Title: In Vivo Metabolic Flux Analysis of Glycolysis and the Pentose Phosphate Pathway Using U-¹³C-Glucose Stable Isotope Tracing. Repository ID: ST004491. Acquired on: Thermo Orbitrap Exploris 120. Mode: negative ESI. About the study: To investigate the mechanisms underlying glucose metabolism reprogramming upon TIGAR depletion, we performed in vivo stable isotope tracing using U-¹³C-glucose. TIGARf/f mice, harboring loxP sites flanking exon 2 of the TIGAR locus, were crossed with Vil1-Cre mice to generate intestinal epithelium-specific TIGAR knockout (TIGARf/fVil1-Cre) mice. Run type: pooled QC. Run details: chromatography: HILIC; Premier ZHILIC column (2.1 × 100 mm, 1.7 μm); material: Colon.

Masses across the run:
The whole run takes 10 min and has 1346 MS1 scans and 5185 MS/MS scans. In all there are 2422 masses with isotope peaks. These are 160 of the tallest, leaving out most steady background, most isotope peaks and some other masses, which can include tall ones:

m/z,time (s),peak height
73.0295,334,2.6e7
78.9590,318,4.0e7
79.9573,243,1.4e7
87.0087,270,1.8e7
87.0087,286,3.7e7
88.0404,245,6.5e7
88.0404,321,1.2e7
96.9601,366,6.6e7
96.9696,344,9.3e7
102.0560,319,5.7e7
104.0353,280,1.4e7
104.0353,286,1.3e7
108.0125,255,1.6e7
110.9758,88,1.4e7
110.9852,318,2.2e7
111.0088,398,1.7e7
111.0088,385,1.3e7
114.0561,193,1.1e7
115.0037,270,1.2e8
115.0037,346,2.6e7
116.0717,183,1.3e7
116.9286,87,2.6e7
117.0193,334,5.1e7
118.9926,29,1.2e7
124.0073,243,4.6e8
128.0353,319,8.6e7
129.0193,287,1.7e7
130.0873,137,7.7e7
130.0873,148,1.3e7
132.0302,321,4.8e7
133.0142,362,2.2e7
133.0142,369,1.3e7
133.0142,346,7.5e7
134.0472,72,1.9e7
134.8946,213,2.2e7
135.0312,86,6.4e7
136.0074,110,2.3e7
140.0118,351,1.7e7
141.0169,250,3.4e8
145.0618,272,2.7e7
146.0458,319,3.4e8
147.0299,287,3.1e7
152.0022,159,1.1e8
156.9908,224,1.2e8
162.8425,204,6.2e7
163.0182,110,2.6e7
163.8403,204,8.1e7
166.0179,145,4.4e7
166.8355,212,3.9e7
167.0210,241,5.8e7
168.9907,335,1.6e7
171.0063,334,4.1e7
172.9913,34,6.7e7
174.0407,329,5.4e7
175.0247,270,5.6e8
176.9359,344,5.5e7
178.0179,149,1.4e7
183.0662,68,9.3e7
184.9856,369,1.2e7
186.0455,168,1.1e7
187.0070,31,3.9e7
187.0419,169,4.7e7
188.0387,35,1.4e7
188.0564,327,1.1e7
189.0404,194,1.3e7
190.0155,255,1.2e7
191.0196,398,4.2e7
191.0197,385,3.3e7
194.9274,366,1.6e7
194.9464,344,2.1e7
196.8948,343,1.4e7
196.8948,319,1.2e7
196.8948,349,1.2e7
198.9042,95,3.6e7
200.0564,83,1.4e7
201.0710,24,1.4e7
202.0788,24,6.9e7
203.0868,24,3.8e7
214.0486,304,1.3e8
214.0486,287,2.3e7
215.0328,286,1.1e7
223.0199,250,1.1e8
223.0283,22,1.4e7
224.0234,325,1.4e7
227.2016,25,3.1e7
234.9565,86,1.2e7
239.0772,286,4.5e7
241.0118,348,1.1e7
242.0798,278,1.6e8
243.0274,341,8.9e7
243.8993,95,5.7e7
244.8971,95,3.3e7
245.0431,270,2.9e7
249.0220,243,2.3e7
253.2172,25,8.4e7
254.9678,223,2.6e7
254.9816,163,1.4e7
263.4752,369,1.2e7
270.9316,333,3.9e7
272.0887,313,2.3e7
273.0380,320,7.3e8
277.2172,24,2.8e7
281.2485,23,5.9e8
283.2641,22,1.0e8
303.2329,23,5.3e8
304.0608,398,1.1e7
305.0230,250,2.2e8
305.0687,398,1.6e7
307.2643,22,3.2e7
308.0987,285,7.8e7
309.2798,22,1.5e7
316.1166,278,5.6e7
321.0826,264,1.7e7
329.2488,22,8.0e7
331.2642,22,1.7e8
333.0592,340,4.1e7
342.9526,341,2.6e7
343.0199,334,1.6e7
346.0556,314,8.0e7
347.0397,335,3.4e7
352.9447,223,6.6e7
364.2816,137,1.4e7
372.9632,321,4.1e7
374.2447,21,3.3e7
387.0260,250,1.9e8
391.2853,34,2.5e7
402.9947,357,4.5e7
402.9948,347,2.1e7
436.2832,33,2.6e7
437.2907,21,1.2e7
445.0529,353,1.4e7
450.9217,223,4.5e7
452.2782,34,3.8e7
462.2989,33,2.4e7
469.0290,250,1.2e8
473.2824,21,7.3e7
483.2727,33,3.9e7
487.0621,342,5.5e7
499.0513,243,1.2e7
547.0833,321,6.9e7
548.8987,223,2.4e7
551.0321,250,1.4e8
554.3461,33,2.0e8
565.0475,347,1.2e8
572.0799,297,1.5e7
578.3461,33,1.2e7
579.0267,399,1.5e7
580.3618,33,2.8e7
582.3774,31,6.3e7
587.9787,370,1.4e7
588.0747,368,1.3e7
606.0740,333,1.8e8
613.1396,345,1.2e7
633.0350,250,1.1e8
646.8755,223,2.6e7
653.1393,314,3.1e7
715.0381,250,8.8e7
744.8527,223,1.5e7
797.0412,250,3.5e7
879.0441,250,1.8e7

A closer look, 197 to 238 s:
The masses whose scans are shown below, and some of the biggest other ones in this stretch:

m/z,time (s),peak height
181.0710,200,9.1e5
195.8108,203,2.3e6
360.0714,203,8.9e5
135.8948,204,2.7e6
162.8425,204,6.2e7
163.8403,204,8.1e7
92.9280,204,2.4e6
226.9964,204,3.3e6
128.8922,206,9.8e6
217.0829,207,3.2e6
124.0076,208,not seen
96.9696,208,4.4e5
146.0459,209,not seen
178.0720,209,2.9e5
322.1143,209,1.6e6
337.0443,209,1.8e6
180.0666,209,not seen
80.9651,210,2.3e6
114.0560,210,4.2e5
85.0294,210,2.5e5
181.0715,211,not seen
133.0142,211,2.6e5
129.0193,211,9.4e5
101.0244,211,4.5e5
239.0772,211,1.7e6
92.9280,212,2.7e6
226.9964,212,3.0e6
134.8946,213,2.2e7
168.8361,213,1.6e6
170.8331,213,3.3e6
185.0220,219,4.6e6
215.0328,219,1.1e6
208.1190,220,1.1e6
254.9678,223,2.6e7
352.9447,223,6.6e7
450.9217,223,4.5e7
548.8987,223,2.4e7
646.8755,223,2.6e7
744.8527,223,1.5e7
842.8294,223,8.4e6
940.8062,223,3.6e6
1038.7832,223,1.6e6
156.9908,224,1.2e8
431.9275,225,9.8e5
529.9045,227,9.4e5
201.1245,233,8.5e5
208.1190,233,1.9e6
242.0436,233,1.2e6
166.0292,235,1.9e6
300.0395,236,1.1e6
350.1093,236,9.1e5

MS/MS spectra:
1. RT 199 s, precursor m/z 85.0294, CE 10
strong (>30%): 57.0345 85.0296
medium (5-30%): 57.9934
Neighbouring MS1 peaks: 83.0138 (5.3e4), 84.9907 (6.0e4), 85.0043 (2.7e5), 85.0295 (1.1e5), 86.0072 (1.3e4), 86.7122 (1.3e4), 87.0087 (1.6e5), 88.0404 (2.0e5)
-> C4H5O2-; most likely C4H6O2 as [M-H]-. No structure assigned. (p = 0.92).
Peak formulas, by exact mass:
- 57.0345 = C3H5O- (loss of CO)
- 85.0296 = precursor
Structure candidates for C4H6O2 [M-H]-, most likely first:
- Methacrylic acid, C=C(C)C(=O)O, p=19%
- Crotonic acid, CC=CC(=O)O, p=15%
- Cyclopropane carboxylic acid, O=C(O)C1CC1, p=10%
- CC(=O)C(C)=O, p=3%
- not listed, p=53%

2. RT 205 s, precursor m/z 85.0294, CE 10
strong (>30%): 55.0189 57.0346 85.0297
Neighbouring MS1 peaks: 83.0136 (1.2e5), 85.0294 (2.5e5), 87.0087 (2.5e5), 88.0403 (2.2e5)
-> C4H5O2-; most likely C4H6O2 as [M-H]-. No structure assigned. (p = 0.99).
Peak formulas, by exact mass:
- 55.0189 = C3H3O- (loss of CH2O)
- 57.0346 = C3H5O- (loss of CO)
- 85.0297 = precursor
Structure candidates for C4H6O2 [M-H]-, most likely first:
- Methacrylic acid, C=C(C)C(=O)O, p=33%
- Crotonic acid, CC=CC(=O)O, p=14%
- not listed, p=53%

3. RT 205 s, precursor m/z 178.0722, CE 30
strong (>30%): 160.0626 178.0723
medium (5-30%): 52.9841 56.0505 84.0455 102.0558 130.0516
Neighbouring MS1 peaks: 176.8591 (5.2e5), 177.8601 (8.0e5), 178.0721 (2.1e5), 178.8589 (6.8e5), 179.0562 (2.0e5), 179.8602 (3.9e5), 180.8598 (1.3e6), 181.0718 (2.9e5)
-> Ion formula C6H12NO5-; adduct and structure open. (p = 0.99).
Peak formulas, by exact mass:
- 56.0505 = C3H6N- (loss of C3H6O5)
- 84.0455 = C4H6NO- (loss of C2H6O4)
- 102.0558 = C4H8NO2- (loss of C2H4O3)
- 130.0516 = C5H8NO3- (loss of CH4O2)
- 160.0626 = C6H10NO4- (loss of H2O)
- 178.0723 = precursor
Structure candidates for C6H13NO5 [M-H]-, most likely first:
- Tricine, O=C(O)CNC(CO)(CO)CO, p=29%
- 2-(2,3-dihydroxypropylamino)-3-hydroxypropanoic acid, O=C(O)C(CO)NCC(O)CO, p=3%
- not listed, p=68%

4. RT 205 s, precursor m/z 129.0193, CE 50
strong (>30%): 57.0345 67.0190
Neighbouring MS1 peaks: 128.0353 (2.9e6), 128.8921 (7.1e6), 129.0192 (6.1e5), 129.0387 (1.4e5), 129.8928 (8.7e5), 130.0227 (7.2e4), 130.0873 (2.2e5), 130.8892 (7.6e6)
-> Ion formula C5H5O4-; adduct and structure open. (p = 1.00).
Peak formulas, by exact mass:
- 57.0345 = C3H5O- (loss of C2O3)
- 67.0190 = C4H3O- (loss of CH2O3)

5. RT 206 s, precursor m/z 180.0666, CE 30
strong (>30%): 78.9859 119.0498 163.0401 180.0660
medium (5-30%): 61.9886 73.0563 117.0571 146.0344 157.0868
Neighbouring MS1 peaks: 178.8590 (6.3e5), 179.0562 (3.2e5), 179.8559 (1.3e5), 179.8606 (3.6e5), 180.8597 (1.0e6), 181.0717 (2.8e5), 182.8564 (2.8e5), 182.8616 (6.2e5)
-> Ion formula C9H10NO3-; adduct and structure open. This scan alone may not settle the call.

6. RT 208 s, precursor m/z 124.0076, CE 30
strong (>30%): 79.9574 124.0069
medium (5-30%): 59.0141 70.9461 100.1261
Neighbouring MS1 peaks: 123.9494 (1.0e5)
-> Best ion formula, uncertain: C2H6NO3S-. (p = 0.54).
Peak formulas, by exact mass:
- 59.0141 = C2H3O2- (loss of H3NOS)
- 124.0069 = precursor
Structure candidates for C2H7NO3S [M-H]-, most likely first:
- Taurine, NCCS(=O)(=O)O, p=48%
- not listed, p=52%

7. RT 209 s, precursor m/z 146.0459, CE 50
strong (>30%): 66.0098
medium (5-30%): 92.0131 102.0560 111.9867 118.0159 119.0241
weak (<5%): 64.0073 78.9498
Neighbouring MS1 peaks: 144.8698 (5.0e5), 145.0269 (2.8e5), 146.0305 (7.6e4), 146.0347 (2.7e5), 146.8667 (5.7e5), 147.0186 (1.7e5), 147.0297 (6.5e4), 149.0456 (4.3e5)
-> Ion formula C5H8NO4-; adduct and structure open. This scan alone may not settle the call.

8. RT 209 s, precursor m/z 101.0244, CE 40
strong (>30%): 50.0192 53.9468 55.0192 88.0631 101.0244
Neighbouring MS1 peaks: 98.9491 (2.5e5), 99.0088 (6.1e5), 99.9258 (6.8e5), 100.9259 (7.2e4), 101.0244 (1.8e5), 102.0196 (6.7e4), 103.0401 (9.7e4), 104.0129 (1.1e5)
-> Ion formula C4H5O3-; adduct and structure open. Possibly formed in the source.

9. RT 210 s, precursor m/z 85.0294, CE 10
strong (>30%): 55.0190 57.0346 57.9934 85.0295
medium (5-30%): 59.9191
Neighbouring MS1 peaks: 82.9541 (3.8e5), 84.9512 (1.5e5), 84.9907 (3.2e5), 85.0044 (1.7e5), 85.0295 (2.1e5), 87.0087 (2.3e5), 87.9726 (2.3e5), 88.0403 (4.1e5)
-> C4H5O2-; most likely C4H6O2 as [M-H]-. No structure assigned. (p = 0.97).
Peak formulas, by exact mass:
- 55.0190 = C3H3O- (loss of CH2O)
- 57.0346 = C3H5O- (loss of CO)
- 85.0295 = precursor
Structure candidates for C4H6O2 [M-H]-, most likely first:
- Methacrylic acid, C=C(C)C(=O)O, p=32%
- Crotonic acid, CC=CC(=O)O, p=14%
- not listed, p=54%

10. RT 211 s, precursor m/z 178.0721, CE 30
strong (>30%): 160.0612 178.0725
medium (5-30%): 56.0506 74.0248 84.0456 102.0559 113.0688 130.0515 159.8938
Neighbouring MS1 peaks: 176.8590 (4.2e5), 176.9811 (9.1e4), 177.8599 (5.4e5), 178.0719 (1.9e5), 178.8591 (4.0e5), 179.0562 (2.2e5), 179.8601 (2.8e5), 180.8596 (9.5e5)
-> Ion formula C6H12NO5-; adduct and structure open. (p = 0.99).
Peak formulas, by exact mass:
- 56.0506 = C3H6N- (loss of C3H6O5)
- 74.0248 = C2H4NO2- (loss of C4H8O3)
- 84.0456 = C4H6NO- (loss of C2H6O4)
- 102.0559 = C4H8NO2- (loss of C2H4O3)
- 130.0515 = C5H8NO3- (loss of CH4O2)
- 160.0612 = C6H10NO4- (loss of H2O)
- 178.0725 = precursor
Structure candidates for C6H13NO5 [M-H]-, most likely first:
- Tricine, O=C(O)CNC(CO)(CO)CO, p=29%
- 2-(2,3-dihydroxypropylamino)-3-hydroxypropanoic acid, O=C(O)C(CO)NCC(O)CO, p=3%
- not listed, p=68%

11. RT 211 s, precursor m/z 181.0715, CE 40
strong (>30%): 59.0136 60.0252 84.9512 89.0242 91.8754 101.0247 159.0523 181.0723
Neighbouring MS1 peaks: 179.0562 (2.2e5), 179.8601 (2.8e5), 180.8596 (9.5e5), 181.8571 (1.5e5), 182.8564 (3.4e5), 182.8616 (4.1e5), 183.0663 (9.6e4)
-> Tentatively Mannitol, OCC(O)C(O)C(O)C(O)CO or a related isomer (C6H14O6, [M-H]-). (p = 0.61). Likely class: Organooxygen compounds.
Peak formulas, by exact mass:
- 59.0136 = C2H3O2- (loss of C4H10O4)
- 89.0242 = C3H5O3- (loss of C3H8O3)
- 101.0247 = C4H5O3-
- 181.0723 = precursor

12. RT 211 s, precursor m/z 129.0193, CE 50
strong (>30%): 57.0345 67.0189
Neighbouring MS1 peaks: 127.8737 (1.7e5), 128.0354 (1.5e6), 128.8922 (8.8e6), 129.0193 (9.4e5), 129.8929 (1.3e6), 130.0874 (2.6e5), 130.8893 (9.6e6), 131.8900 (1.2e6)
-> Ion formula C5H5O4-; adduct and structure open. (p = 1.00).
Peak formulas, by exact mass:
- 57.0345 = C3H5O- (loss of C2O3)
- 67.0189 = C4H3O- (loss of CH2O3)

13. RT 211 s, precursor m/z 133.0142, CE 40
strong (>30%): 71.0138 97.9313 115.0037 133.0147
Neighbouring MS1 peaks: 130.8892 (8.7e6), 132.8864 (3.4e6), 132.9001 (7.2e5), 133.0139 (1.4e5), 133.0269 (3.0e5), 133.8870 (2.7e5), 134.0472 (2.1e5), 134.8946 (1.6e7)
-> Ion formula C4H5O5-; adduct and structure open. (p = 1.00).
Peak formulas, by exact mass:
- 71.0138 = C3H3O2- (loss of CH2O3)
- 115.0037 = C4H3O4- (loss of H2O)
- 133.0147 = precursor

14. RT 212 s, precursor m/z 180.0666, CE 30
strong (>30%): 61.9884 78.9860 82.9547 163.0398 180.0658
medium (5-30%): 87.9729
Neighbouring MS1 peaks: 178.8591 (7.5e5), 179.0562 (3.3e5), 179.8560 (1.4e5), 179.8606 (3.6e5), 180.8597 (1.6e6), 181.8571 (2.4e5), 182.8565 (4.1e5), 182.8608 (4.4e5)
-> Ion formula C9H10NO3-; adduct and structure open. (p = 1.00).
Peak formulas, by exact mass:
- 163.0398 = C9H7O3- (loss of NH3)
- 180.0658 = precursor

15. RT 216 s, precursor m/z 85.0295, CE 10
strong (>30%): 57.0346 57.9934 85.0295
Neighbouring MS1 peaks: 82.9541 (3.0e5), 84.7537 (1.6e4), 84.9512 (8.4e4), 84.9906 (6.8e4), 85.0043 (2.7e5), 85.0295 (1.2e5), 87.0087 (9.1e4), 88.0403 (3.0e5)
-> C4H5O2-; most likely C4H6O2 as [M-H]-. No structure assigned. (p = 0.92).
Peak formulas, by exact mass:
- 57.0346 = C3H5O- (loss of CO)
- 85.0295 = precursor
Structure candidates for C4H6O2 [M-H]-, most likely first:
- Methacrylic acid, C=C(C)C(=O)O, p=19%
- Crotonic acid, CC=CC(=O)O, p=15%
- Cyclopropane carboxylic acid, O=C(O)C1CC1, p=10%
- CC(=O)C(C)=O, p=3%
- not listed, p=53%

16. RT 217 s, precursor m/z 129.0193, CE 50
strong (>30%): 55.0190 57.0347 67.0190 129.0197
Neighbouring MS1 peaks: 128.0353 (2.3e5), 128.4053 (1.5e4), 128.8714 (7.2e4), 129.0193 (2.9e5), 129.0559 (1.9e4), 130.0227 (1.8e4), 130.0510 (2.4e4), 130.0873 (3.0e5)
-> Ion formula C5H5O4-; adduct and structure open. (p = 1.00).
Peak formulas, by exact mass:
- 55.0190 = C3H3O- (loss of C2H2O3)
- 57.0347 = C3H5O- (loss of C2O3)
- 67.0190 = C4H3O- (loss of CH2O3)
- 129.0197 = precursor

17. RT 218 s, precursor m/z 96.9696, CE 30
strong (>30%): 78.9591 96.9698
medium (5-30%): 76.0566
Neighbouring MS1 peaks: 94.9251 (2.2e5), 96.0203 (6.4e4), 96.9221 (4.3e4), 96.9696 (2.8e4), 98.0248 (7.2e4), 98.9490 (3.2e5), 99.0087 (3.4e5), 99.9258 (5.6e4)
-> Ion formula H2O4P-; adduct and structure open. Possibly formed in the source. (p = 0.94).
Peak formulas, by exact mass:
- 78.9591 = O3P- (loss of H2O)
- 96.9698 = precursor

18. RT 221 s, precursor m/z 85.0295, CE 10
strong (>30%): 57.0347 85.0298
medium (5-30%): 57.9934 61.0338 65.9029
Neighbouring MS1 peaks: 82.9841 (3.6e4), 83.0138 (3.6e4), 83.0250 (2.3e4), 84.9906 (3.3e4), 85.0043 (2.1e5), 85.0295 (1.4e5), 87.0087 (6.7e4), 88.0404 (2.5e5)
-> C4H5O2-; most likely C4H6O2 as [M-H]-. No structure assigned. The spectrum may be mixed.

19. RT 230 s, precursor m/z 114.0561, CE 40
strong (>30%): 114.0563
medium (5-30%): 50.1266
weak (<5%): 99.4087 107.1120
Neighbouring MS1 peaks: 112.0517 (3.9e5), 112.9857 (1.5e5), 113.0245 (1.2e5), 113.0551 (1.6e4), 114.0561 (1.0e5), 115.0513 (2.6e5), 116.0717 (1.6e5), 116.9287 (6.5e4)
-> Best ion formula, uncertain: C5H8NO2-. This scan alone may not settle the call.

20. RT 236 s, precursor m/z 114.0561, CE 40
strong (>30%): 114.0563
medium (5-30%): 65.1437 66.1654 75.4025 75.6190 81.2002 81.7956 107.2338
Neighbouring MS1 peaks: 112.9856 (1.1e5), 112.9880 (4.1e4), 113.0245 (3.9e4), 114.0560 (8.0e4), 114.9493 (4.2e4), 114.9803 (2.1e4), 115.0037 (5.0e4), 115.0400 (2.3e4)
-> Best ion formula, uncertain: C5H8NO2-. This scan alone may not settle the call.

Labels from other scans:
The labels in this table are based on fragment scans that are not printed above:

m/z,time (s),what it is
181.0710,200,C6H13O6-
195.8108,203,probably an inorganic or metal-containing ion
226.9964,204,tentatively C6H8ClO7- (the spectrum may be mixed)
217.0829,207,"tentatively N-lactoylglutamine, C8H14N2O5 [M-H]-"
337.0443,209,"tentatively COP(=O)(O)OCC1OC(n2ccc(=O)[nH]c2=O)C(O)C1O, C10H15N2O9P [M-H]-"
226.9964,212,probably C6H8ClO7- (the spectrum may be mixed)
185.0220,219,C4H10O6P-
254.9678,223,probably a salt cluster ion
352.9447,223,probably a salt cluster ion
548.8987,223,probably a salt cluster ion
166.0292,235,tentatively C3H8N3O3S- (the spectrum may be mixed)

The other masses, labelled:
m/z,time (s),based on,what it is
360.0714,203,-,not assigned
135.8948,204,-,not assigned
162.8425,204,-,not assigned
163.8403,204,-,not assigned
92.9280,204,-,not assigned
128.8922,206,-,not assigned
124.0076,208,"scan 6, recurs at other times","tentatively C2H6NO3S- (not in the survey scan, so doubtful) (perhaps background, or a peak's tail)"
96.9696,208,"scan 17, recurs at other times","probably H2O4P- (perhaps background, or a peak's tail)"
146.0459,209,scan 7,"probably C5H8NO4- (not in the survey scan, so doubtful)"
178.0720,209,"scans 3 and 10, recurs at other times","C6H12NO5- (perhaps background, or a peak's tail)"
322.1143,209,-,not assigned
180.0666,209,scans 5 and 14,"probably C9H10NO3- (not in the survey scan, so doubtful)"
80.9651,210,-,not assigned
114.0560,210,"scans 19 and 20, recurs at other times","tentatively C5H8NO2- (perhaps background, or a peak's tail)"
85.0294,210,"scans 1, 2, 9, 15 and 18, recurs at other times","probably C4H6O2 [M-H]- (perhaps background, or a peak's tail)"
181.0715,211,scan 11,"tentatively Mannitol or an isomer, C6H14O6 [M-H]- (not in the survey scan, so doubtful)"
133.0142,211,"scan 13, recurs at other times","C4H5O5- (perhaps background, or a peak's tail)"
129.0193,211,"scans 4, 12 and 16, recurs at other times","C5H5O4- (perhaps background, or a peak's tail)"
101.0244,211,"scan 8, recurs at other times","probably C4H5O3- (perhaps background, or a peak's tail)"
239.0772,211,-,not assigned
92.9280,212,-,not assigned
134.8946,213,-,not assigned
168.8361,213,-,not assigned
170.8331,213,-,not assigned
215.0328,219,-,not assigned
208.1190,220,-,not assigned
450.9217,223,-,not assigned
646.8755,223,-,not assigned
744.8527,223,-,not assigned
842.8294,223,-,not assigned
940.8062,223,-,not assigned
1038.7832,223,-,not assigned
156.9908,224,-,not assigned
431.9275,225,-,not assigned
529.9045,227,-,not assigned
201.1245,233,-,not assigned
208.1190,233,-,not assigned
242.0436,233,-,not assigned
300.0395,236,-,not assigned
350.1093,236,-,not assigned